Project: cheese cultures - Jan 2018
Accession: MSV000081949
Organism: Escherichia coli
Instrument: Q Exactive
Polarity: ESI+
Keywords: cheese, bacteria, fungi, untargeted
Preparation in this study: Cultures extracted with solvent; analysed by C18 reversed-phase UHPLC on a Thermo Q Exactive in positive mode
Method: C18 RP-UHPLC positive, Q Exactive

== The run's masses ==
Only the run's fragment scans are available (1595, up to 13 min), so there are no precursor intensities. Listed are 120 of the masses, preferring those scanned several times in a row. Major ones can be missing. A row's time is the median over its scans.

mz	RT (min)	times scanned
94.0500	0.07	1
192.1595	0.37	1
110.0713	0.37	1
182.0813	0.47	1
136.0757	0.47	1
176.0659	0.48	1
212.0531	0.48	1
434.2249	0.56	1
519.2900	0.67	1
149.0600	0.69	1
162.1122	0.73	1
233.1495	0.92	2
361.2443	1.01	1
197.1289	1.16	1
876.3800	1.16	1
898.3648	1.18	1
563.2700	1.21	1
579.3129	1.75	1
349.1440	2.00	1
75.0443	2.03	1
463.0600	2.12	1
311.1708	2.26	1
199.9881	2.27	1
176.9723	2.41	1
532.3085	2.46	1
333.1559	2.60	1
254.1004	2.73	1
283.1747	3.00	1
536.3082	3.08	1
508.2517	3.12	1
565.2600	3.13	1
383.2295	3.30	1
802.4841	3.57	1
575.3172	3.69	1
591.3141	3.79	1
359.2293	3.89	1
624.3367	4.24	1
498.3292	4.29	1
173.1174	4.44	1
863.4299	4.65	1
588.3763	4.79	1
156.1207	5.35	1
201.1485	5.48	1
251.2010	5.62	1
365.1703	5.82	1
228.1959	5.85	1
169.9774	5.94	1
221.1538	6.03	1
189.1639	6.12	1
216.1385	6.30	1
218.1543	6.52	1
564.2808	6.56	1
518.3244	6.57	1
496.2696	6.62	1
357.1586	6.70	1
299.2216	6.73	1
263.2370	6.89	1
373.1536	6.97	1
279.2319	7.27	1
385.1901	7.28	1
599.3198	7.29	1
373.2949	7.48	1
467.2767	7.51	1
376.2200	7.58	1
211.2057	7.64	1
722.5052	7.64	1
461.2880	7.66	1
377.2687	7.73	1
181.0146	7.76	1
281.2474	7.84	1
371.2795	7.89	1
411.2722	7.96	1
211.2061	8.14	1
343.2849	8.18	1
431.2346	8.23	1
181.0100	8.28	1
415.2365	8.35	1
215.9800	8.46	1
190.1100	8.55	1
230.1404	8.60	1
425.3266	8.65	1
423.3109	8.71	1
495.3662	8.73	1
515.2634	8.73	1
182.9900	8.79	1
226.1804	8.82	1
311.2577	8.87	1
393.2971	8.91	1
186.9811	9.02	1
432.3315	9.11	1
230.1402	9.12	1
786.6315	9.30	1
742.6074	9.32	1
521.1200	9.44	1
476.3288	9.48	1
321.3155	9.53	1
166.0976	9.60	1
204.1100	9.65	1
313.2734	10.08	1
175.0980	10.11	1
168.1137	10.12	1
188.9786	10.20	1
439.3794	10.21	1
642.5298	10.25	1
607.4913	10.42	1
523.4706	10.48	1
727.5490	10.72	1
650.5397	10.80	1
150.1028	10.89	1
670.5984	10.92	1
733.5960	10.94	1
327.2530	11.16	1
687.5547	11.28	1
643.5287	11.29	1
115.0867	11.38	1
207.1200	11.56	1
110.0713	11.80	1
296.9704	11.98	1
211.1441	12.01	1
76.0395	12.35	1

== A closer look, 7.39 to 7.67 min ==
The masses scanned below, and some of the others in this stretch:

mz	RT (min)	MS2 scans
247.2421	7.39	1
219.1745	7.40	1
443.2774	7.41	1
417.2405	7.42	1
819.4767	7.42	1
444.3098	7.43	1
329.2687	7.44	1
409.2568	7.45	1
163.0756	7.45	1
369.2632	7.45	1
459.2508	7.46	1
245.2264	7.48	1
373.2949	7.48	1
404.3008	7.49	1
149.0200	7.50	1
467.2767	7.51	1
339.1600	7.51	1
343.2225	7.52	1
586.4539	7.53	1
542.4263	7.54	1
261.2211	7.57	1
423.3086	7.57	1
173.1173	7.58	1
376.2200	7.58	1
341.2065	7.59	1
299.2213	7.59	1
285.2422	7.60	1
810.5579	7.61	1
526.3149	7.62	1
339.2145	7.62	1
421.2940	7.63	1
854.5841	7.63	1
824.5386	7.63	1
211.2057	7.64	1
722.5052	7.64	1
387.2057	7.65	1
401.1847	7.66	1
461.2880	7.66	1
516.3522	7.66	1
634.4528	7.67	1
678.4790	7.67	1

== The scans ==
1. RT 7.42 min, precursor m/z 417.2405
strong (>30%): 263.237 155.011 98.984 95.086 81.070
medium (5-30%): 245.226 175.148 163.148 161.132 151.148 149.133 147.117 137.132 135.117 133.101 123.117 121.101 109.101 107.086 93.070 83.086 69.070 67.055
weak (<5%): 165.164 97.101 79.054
Tentative composition C21H38O6P+. Confidence 0.64.
Fragment ions:
- 263.237 C18H31O+ (loss of C3H7O5P)
- 245.226 C18H29+ (loss of C3H9O6P)
- 175.148 C13H19+
- 165.164 C12H21+
- 163.148 C12H19+
- 161.132 C12H17+
- 155.011 C3H8O5P+
- 151.148 C11H19+
- 149.133 C11H17+
- 147.117 C11H15+
- 137.132 C10H17+
- 135.117 C10H15+
- 133.101 C10H13+
- 123.117 C9H15+
- 121.101 C9H13+
- 109.101 C8H13+
- 107.086 C8H11+
- 98.984 H4O4P+
- 97.101 C7H13+
- 95.086 C7H11+
- 93.070 C7H9+
- 83.086 C6H11+
- 81.070 C6H9+
- 79.054 C6H7+
- 69.070 C5H9+
- 67.055 C5H7+
Possible structures for C21H37O6P [M+H]+ (probability):
- CPA(18:2(9Z,12Z)/0:0), CCCCCC=CCC=CCCCCCCCC(=O)OCC1COP(=O)(O)O1: 43%
- other: 57%

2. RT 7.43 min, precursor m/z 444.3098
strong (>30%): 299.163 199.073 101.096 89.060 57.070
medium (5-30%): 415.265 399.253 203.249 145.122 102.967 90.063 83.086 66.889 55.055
Tentative composition C20H47NO7P+. Confidence 0.51.
Fragment ions:
- 399.253 C18H40O7P+ (loss of C2H7N)
- 299.163 C12H28O6P+ (loss of C8H19NO)
- 199.073 C6H16O5P+
- 145.122 C8H17O2+
- 101.096 C6H13O+
- 89.060 C4H9O2+
- 83.086 C6H11+
- 57.070 C4H9+
- 55.055 C4H7+

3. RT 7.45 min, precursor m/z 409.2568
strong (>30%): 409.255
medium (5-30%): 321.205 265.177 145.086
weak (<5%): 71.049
Tentative composition C21H38NaO6+. Confidence 0.67.
Fragment ions:
- 409.255 C21H38NaO6+ (precursor)
- 321.205 C17H30NaO4+ (loss of C4H8O2)
- 265.177 C14H26NaO3+ (loss of C7H12O3)
- 145.086 C7H13O3+
- 71.049 C4H7O+

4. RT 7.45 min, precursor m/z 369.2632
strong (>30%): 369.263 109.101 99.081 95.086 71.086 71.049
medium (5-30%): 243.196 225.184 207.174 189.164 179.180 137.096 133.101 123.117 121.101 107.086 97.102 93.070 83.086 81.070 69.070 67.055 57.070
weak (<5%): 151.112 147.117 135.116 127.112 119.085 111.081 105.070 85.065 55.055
Tentative composition C21H37O5+. May be an in-source fragment. Confidence 0.71.
Fragment ions:
- 369.263 C21H37O5+ (precursor)
- 243.196 C14H27O3+ (loss of C7H10O2)
- 225.184 C14H25O2+ (loss of C7H12O3)
- 207.174 C14H23O+ (loss of C7H14O4)
- 189.164 C14H21+ (loss of C7H16O5)
- 179.180 C13H23+ (loss of C8H14O5)
- 151.112 C10H15O+
- 147.117 C11H15+
- 137.096 C9H13O+
- 135.116 C10H15+
- 133.101 C10H13+
- 127.112 C8H15O+
- 123.117 C9H15+
- 121.101 C9H13+
- 119.085 C9H11+
- 111.081 C7H11O+
- 109.101 C8H13+
- 107.086 C8H11+
- 105.070 C8H9+
- 99.081 C6H11O+
- 97.102 C7H13+
- 95.086 C7H11+
- 93.070 C7H9+
- 85.065 C5H9O+
- 83.086 C6H11+
- 81.070 C6H9+
- 71.086 C5H11+
- 71.049 C4H7O+
- 69.070 C5H9+
- 67.055 C5H7+
- 57.070 C4H9+
- 55.055 C4H7+

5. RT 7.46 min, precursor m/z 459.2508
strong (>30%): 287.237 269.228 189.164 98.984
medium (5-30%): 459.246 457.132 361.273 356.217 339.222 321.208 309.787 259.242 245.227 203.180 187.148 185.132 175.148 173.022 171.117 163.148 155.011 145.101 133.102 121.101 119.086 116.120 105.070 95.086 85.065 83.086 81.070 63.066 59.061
Tentatively the lipid LPA 20:4 (C23H39O7P, [M+H]+). Confidence 0.62.
Fragment ions:
- 459.246 C23H40O7P+ (precursor)
- 361.273 C23H37O3+ (loss of H3PO4)
- 321.208 C19H29O4+ (loss of C4H11O3P)
- 287.237 C20H31O+ (loss of C3H9O6P)
- 269.228 C20H29+
- 259.242 C19H31+
- 245.227 C18H29+
- 203.180 C15H23+
- 189.164 C14H21+
- 187.148 C14H19+
- 185.132 C14H17+
- 175.148 C13H19+
- 173.022 C3H10O6P+
- 171.117 C13H15+
- 163.148 C12H19+
- 155.011 C3H8O5P+
- 145.101 C11H13+
- 133.102 C10H13+
- 121.101 C9H13+
- 119.086 C9H11+
- 105.070 C8H9+
- 98.984 H4O4P+
- 95.086 C7H11+
- 85.065 C5H9O+
- 83.086 C6H11+
- 81.070 C6H9+

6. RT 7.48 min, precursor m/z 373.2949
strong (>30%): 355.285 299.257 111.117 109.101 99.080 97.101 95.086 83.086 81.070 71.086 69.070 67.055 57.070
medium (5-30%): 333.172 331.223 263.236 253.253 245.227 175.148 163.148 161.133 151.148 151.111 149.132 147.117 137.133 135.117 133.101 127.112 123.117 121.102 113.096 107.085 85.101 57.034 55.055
Probably MG 18:1;O, C21H40O5, as [M+H]+. Confidence 0.79.
Fragment ions:
- 355.285 C21H39O4+ (loss of H2O)
- 299.257 C18H35O3+ (loss of C3H6O2)
- 263.236 C18H31O+
- 253.253 C17H33O+ (loss of C4H8O4)
- 245.227 C18H29+
- 175.148 C13H19+
- 163.148 C12H19+
- 161.133 C12H17+
- 151.148 C11H19+
- 151.111 C10H15O+
- 149.132 C11H17+
- 147.117 C11H15+
- 137.133 C10H17+
- 135.117 C10H15+
- 133.101 C10H13+
- 127.112 C8H15O+
- 123.117 C9H15+
- 121.102 C9H13+
- 113.096 C7H13O+
- 111.117 C8H15+
- 109.101 C8H13+
- 107.085 C8H11+
- 99.080 C6H11O+
- 97.101 C7H13+
- 95.086 C7H11+
- 85.101 C6H13+
- 83.086 C6H11+
- 81.070 C6H9+
- 71.086 C5H11+
- 69.070 C5H9+
- 67.055 C5H7+
- 57.070 C4H9+
- 57.034 C3H5O+
- 55.055 C4H7+

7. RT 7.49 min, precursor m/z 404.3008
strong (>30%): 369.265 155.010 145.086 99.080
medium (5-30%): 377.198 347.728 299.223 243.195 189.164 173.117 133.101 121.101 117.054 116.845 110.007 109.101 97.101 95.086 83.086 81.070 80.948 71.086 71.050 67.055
Tentative composition C21H42NO6+.
Fragment ions:
- 369.265 C21H37O5+ (loss of H2O + NH3)
- 299.223 C17H31O4+ (loss of C4H11NO2)
- 243.195 C14H27O3+ (loss of C7H15NO3)
- 189.164 C14H21+
- 173.117 C9H17O3+
- 145.086 C7H13O3+
- 133.101 C10H13+
- 121.101 C9H13+
- 117.054 C5H9O3+
- 109.101 C8H13+
- 99.080 C6H11O+
- 97.101 C7H13+
- 95.086 C7H11+
- 83.086 C6H11+
- 81.070 C6H9+
- 71.086 C5H11+
- 71.050 C4H7O+
- 67.055 C5H7+

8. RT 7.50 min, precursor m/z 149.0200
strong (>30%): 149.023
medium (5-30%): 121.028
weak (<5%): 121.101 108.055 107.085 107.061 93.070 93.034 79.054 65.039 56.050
By mass alone: 93.034 C6H5O+, 65.039 C5H5+.

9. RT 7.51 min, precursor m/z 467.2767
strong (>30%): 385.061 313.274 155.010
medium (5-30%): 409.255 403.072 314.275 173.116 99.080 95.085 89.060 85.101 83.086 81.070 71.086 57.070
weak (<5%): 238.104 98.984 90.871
Tentative composition C22H44O8P+. Confidence 0.68.
Fragment ions:
- 313.274 C19H37O3+ (loss of C3H7O5P)
- 173.116 C9H17O3+
- 155.010 C3H8O5P+
- 99.080 C6H11O+
- 98.984 H4O4P+
- 95.085 C7H11+
- 89.060 C4H9O2+
- 85.101 C6H13+
- 83.086 C6H11+
- 81.070 C6H9+
- 71.086 C5H11+
- 57.070 C4H9+

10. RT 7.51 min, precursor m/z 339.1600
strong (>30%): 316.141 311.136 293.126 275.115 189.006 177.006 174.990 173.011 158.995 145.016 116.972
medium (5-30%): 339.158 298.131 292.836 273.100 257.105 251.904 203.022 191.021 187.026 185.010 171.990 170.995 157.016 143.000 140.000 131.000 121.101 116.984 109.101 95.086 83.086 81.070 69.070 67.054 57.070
By mass alone: 121.101 C9H13+, 109.101 C8H13+, 95.086 C7H11+, 83.086 C6H11+, 81.070 C6H9+, 69.070 C5H9+, 67.054 C5H7+, 57.070 C4H9+.

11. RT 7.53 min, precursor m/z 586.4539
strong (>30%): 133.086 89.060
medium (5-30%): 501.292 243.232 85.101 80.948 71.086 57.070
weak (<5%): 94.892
Tentatively CCCCCCCCCCCOCCOCCOCCOCCOCCOCCOCCOCCOCCO or a related isomer (C29H60O10, [M+NH4]+). Confidence 0.52. Likely class: Organooxygen compounds.
Fragment ions:
- 243.232 C15H31O2+
- 133.086 C6H13O3+
- 89.060 C4H9O2+
- 85.101 C6H13+
- 71.086 C5H11+
- 57.070 C4H9+

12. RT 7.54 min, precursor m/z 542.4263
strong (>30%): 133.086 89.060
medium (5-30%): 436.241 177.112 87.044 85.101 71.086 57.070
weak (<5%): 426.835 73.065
Tentatively CCCCCCCCCCCOCCOCCOCCOCCOCCOCCOCCOCCO or a related isomer (C27H56O9, [M+NH4]+). Confidence 0.60. Likely class: Organooxygen compounds.
Fragment ions:
- 177.112 C8H17O4+
- 133.086 C6H13O3+
- 89.060 C4H9O2+
- 87.044 C4H7O2+
- 85.101 C6H13+
- 73.065 C4H9O+
- 71.086 C5H11+
- 57.070 C4H9+

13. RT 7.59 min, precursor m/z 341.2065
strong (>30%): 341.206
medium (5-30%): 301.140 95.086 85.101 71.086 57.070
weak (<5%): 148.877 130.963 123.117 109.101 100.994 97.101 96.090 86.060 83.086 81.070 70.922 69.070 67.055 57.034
Tentative composition C17H29N2O5+. The call may need more than this one scan. Confidence 0.58.
Fragment ions:
- 341.206 C17H29N2O5+ (precursor)
- 123.117 C9H15+
- 109.101 C8H13+
- 97.101 C7H13+
- 95.086 C7H11+
- 86.060 C4H8NO+
- 85.101 C6H13+
- 83.086 C6H11+
- 81.070 C6H9+
- 71.086 C5H11+
- 69.070 C5H9+
- 67.055 C5H7+
- 57.070 C4H9+
- 57.034 C3H5O+
Possible structures for C17H28N2O5 [M+H]+ (probability):
- Perindoprilat, CCCC(NC(C)C(=O)N1C(C(=O)O)CC2CCCCC21)C(=O)O: 53%
- other: 47%

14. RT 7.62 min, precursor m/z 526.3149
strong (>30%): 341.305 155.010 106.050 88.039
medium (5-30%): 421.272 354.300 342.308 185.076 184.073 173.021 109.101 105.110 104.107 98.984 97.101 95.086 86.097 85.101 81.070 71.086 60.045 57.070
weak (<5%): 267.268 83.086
Tentatively the lipid LPS 18:0 (C24H48NO9P, [M+H]+). Confidence 0.92.
Fragment ions:
- 421.272 C21H42O6P+ (loss of C3H7NO3)
- 354.300 C21H40NO3+ (loss of C3H9O6P)
- 341.305 C21H41O3+ (loss of C3H8NO6P)
- 267.268 C18H35O+
- 184.073 C5H15NO4P+
- 173.021 C3H10O6P+
- 155.010 C3H8O5P+
- 109.101 C8H13+
- 106.050 C3H8NO3+
- 104.107 C5H14NO+
- 98.984 H4O4P+
- 97.101 C7H13+
- 95.086 C7H11+
- 88.039 C3H6NO2+
- 86.097 C5H12N+
- 85.101 C6H13+
- 83.086 C6H11+
- 81.070 C6H9+
- 71.086 C5H11+
- 60.045 C2H6NO+
- 57.070 C4H9+

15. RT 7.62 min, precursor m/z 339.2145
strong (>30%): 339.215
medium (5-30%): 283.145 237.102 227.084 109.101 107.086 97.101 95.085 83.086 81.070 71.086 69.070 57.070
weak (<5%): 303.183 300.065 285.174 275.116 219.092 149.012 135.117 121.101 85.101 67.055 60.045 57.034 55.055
Tentative composition C17H32NaO5+. May be an in-source fragment. Confidence 0.61.
Fragment ions:
- 339.215 C17H32NaO5+ (precursor)
- 135.117 C10H15+
- 121.101 C9H13+
- 109.101 C8H13+
- 107.086 C8H11+
- 97.101 C7H13+
- 95.085 C7H11+
- 85.101 C6H13+
- 83.086 C6H11+
- 81.070 C6H9+
- 71.086 C5H11+
- 69.070 C5H9+
- 67.055 C5H7+
- 57.070 C4H9+
- 57.034 C3H5O+
- 55.055 C4H7+

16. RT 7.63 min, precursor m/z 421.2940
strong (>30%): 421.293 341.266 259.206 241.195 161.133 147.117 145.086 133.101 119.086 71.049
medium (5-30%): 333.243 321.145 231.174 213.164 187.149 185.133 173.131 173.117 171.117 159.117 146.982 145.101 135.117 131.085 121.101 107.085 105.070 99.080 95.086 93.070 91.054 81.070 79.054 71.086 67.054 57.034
Tentative composition C25H41O5+.
Fragment ions:
- 421.293 C25H41O5+ (precursor)
- 333.243 C21H33O3+ (loss of C4H8O2)
- 259.206 C18H27O+ (loss of C7H14O4)
- 241.195 C18H25+ (loss of C7H16O5)
- 231.174 C16H23O+ (loss of C9H18O4)
- 213.164 C16H21+
- 187.149 C14H19+
- 185.133 C14H17+
- 173.117 C9H17O3+
- 171.117 C13H15+
- 161.133 C12H17+
- 159.117 C12H15+
- 147.117 C11H15+
- 145.101 C11H13+
- 145.086 C7H13O3+
- 135.117 C10H15+
- 133.101 C10H13+
- 131.085 C10H11+
- 121.101 C9H13+
- 119.086 C9H11+
- 107.085 C8H11+
- 105.070 C8H9+
- 99.080 C6H11O+
- 95.086 C7H11+
- 93.070 C7H9+
- 91.054 C7H7+
- 81.070 C6H9+
- 79.054 C6H7+
- 71.086 C5H11+
- 71.049 C4H7O+
- 67.054 C5H7+
- 57.034 C3H5O+

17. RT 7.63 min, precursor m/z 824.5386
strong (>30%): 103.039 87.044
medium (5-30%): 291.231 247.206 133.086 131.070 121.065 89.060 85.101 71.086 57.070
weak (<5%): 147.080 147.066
Tentatively CCCCCCCCCc1ccc(OCCOCCOCCOCCOCCOCCOCCOCCOCCOCCOCCOCCOCC(=O)O)cc1 (C41H74O15, [M+NH4]+). Confidence 0.64. Likely class: Phenol ethers.
Fragment ions:
- 247.206 C17H27O+
- 147.080 C10H11O+
- 147.066 C6H11O4+
- 133.086 C6H13O3+
- 131.070 C6H11O3+
- 121.065 C8H9O+
- 103.039 C4H7O3+
- 89.060 C4H9O2+
- 87.044 C4H7O2+
- 85.101 C6H13+
- 71.086 C5H11+
- 57.070 C4H9+
Possible structures for C41H74O15 [M+NH4]+ (probability):
- CCCCCCCCCc1ccc(OCCOCCOCCOCCOCCOCCOCCOCCOCCOCCOCCOCCOCC(=O)O)cc1: 64%
- CCC(C)CCC(CC)c1ccc(OCCOCCOCCOCCOCCOCCOCCOCCOCCOCCOCCOCCOCC(=O)O)cc1: 6%
- CCCCCCCCc1ccc(OCCOCCOCCOCCOCCOCCOCCOCCOCCOCCOCCOCCOCC(=O)OC)cc1: 3%
- other: 27%

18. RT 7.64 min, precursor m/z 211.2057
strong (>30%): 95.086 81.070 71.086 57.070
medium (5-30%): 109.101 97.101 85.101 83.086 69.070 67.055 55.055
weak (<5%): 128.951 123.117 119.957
Tentatively Myristic acid, CCCCCCCCCCCCCC(=O)O or a related isomer (C14H28O2, [M+H-H2O]+). Confidence 0.67. Likely class: Fatty Acyls.
Fragment ions:
- 123.117 C9H15+ (loss of C5H12O)
- 109.101 C8H13+ (loss of C6H14O)
- 97.101 C7H13+ (loss of C7H14O)
- 95.086 C7H11+ (loss of C7H16O)
- 85.101 C6H13+ (loss of C8H14O)
- 83.086 C6H11+ (loss of C8H16O)
- 81.070 C6H9+ (loss of C8H18O)
- 71.086 C5H11+ (loss of C9H16O)
- 69.070 C5H9+ (loss of C9H18O)
- 67.055 C5H7+ (loss of C9H20O)
- 57.070 C4H9+ (loss of C10H18O)
- 55.055 C4H7+ (loss of C10H20O)

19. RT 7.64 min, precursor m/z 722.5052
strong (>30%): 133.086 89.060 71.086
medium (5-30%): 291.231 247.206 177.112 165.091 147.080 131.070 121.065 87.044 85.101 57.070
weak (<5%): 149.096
Tentatively CCCCCCCCCc1ccc(OCCOCCOCCOCCOCCOCCOCCOCCOCCOCCOCCO)cc1 or a related isomer (C37H68O12, [M+NH4]+). Confidence 0.53. Likely class: Phenol ethers.
Fragment ions:
- 291.231 C19H31O2+
- 247.206 C17H27O+
- 177.112 C8H17O4+
- 165.091 C10H13O2+
- 149.096 C10H13O+
- 147.080 C10H11O+
- 133.086 C6H13O3+
- 131.070 C6H11O3+
- 121.065 C8H9O+
- 89.060 C4H9O2+
- 87.044 C4H7O2+
- 85.101 C6H13+
- 71.086 C5H11+
- 57.070 C4H9+
Possible structures for C37H68O12 [M+NH4]+ (probability):
- CCCCCCCCCc1ccc(OCCOCCOCCOCCOCCOCCOCCOCCOCCOCCOCCO)cc1: 37%
- CCCCCCC(C)(C)c1ccc(OCCOCCOCCOCCOCCOCCOCCOCCOCCOCCOCCO)cc1: 11%
- CCC(C)CCC(CC)c1ccc(OCCOCCOCCOCCOCCOCCOCCOCCOCCOCCOCCO)cc1: 6%
- other: 46%

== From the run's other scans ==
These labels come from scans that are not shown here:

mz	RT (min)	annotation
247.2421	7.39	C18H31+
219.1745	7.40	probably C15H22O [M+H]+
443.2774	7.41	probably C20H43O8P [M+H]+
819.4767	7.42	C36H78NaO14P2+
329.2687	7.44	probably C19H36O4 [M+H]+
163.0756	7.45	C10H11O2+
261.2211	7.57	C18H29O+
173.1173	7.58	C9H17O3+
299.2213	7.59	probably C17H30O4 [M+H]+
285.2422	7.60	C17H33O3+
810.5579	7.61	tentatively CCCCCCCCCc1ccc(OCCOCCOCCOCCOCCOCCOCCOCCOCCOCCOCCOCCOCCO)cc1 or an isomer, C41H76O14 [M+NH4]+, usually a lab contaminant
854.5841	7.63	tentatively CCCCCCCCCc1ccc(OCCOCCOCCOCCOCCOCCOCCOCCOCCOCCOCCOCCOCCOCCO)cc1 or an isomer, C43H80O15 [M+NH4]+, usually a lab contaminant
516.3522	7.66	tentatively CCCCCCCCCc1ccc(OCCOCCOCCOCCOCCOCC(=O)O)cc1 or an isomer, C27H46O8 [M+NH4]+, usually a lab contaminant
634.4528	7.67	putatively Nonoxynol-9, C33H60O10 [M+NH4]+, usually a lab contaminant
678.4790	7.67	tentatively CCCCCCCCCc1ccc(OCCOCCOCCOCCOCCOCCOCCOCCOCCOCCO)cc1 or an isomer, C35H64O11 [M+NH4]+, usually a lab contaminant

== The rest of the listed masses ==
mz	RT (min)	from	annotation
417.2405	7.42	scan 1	tentatively C21H38O6P+
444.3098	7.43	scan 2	tentatively C20H47NO7P+
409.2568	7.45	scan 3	tentatively C21H38NaO6+
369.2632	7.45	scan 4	tentatively C21H37O5+
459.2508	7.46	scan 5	tentatively LPA 20:4, C23H39O7P [M+H]+
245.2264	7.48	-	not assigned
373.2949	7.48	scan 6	likely MG 18:1;O, C21H40O5 [M+H]+
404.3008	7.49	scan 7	tentatively C21H42NO6+
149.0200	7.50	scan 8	not assigned
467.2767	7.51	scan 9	tentatively C22H44O8P+
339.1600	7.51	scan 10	not assigned
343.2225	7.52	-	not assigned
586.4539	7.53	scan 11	tentatively CCCCCCCCCCCOCCOCCOCCOCCOCCOCCOCCOCCOCCO or an isomer, C29H60O10 [M+NH4]+, usually a lab contaminant
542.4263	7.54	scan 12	tentatively CCCCCCCCCCCOCCOCCOCCOCCOCCOCCOCCOCCO or an isomer, C27H56O9 [M+NH4]+, usually a lab contaminant
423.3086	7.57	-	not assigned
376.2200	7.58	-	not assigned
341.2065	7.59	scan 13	tentatively C17H29N2O5+
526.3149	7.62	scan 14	tentatively LPS 18:0, C24H48NO9P [M+H]+
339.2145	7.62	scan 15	tentatively C17H32NaO5+
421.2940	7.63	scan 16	tentatively C25H41O5+
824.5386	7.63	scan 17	tentatively CCCCCCCCCc1ccc(OCCOCCOCCOCCOCCOCCOCCOCCOCCOCCOCCOCCOCC(=O)O)cc1, C41H74O15 [M+NH4]+, usually a lab contaminant
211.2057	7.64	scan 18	tentatively Myristic acid or an isomer, C14H28O2 [M+H-H2O]+
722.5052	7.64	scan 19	tentatively CCCCCCCCCc1ccc(OCCOCCOCCOCCOCCOCCOCCOCCOCCOCCOCCO)cc1 or an isomer, C37H68O12 [M+NH4]+, usually a lab contaminant
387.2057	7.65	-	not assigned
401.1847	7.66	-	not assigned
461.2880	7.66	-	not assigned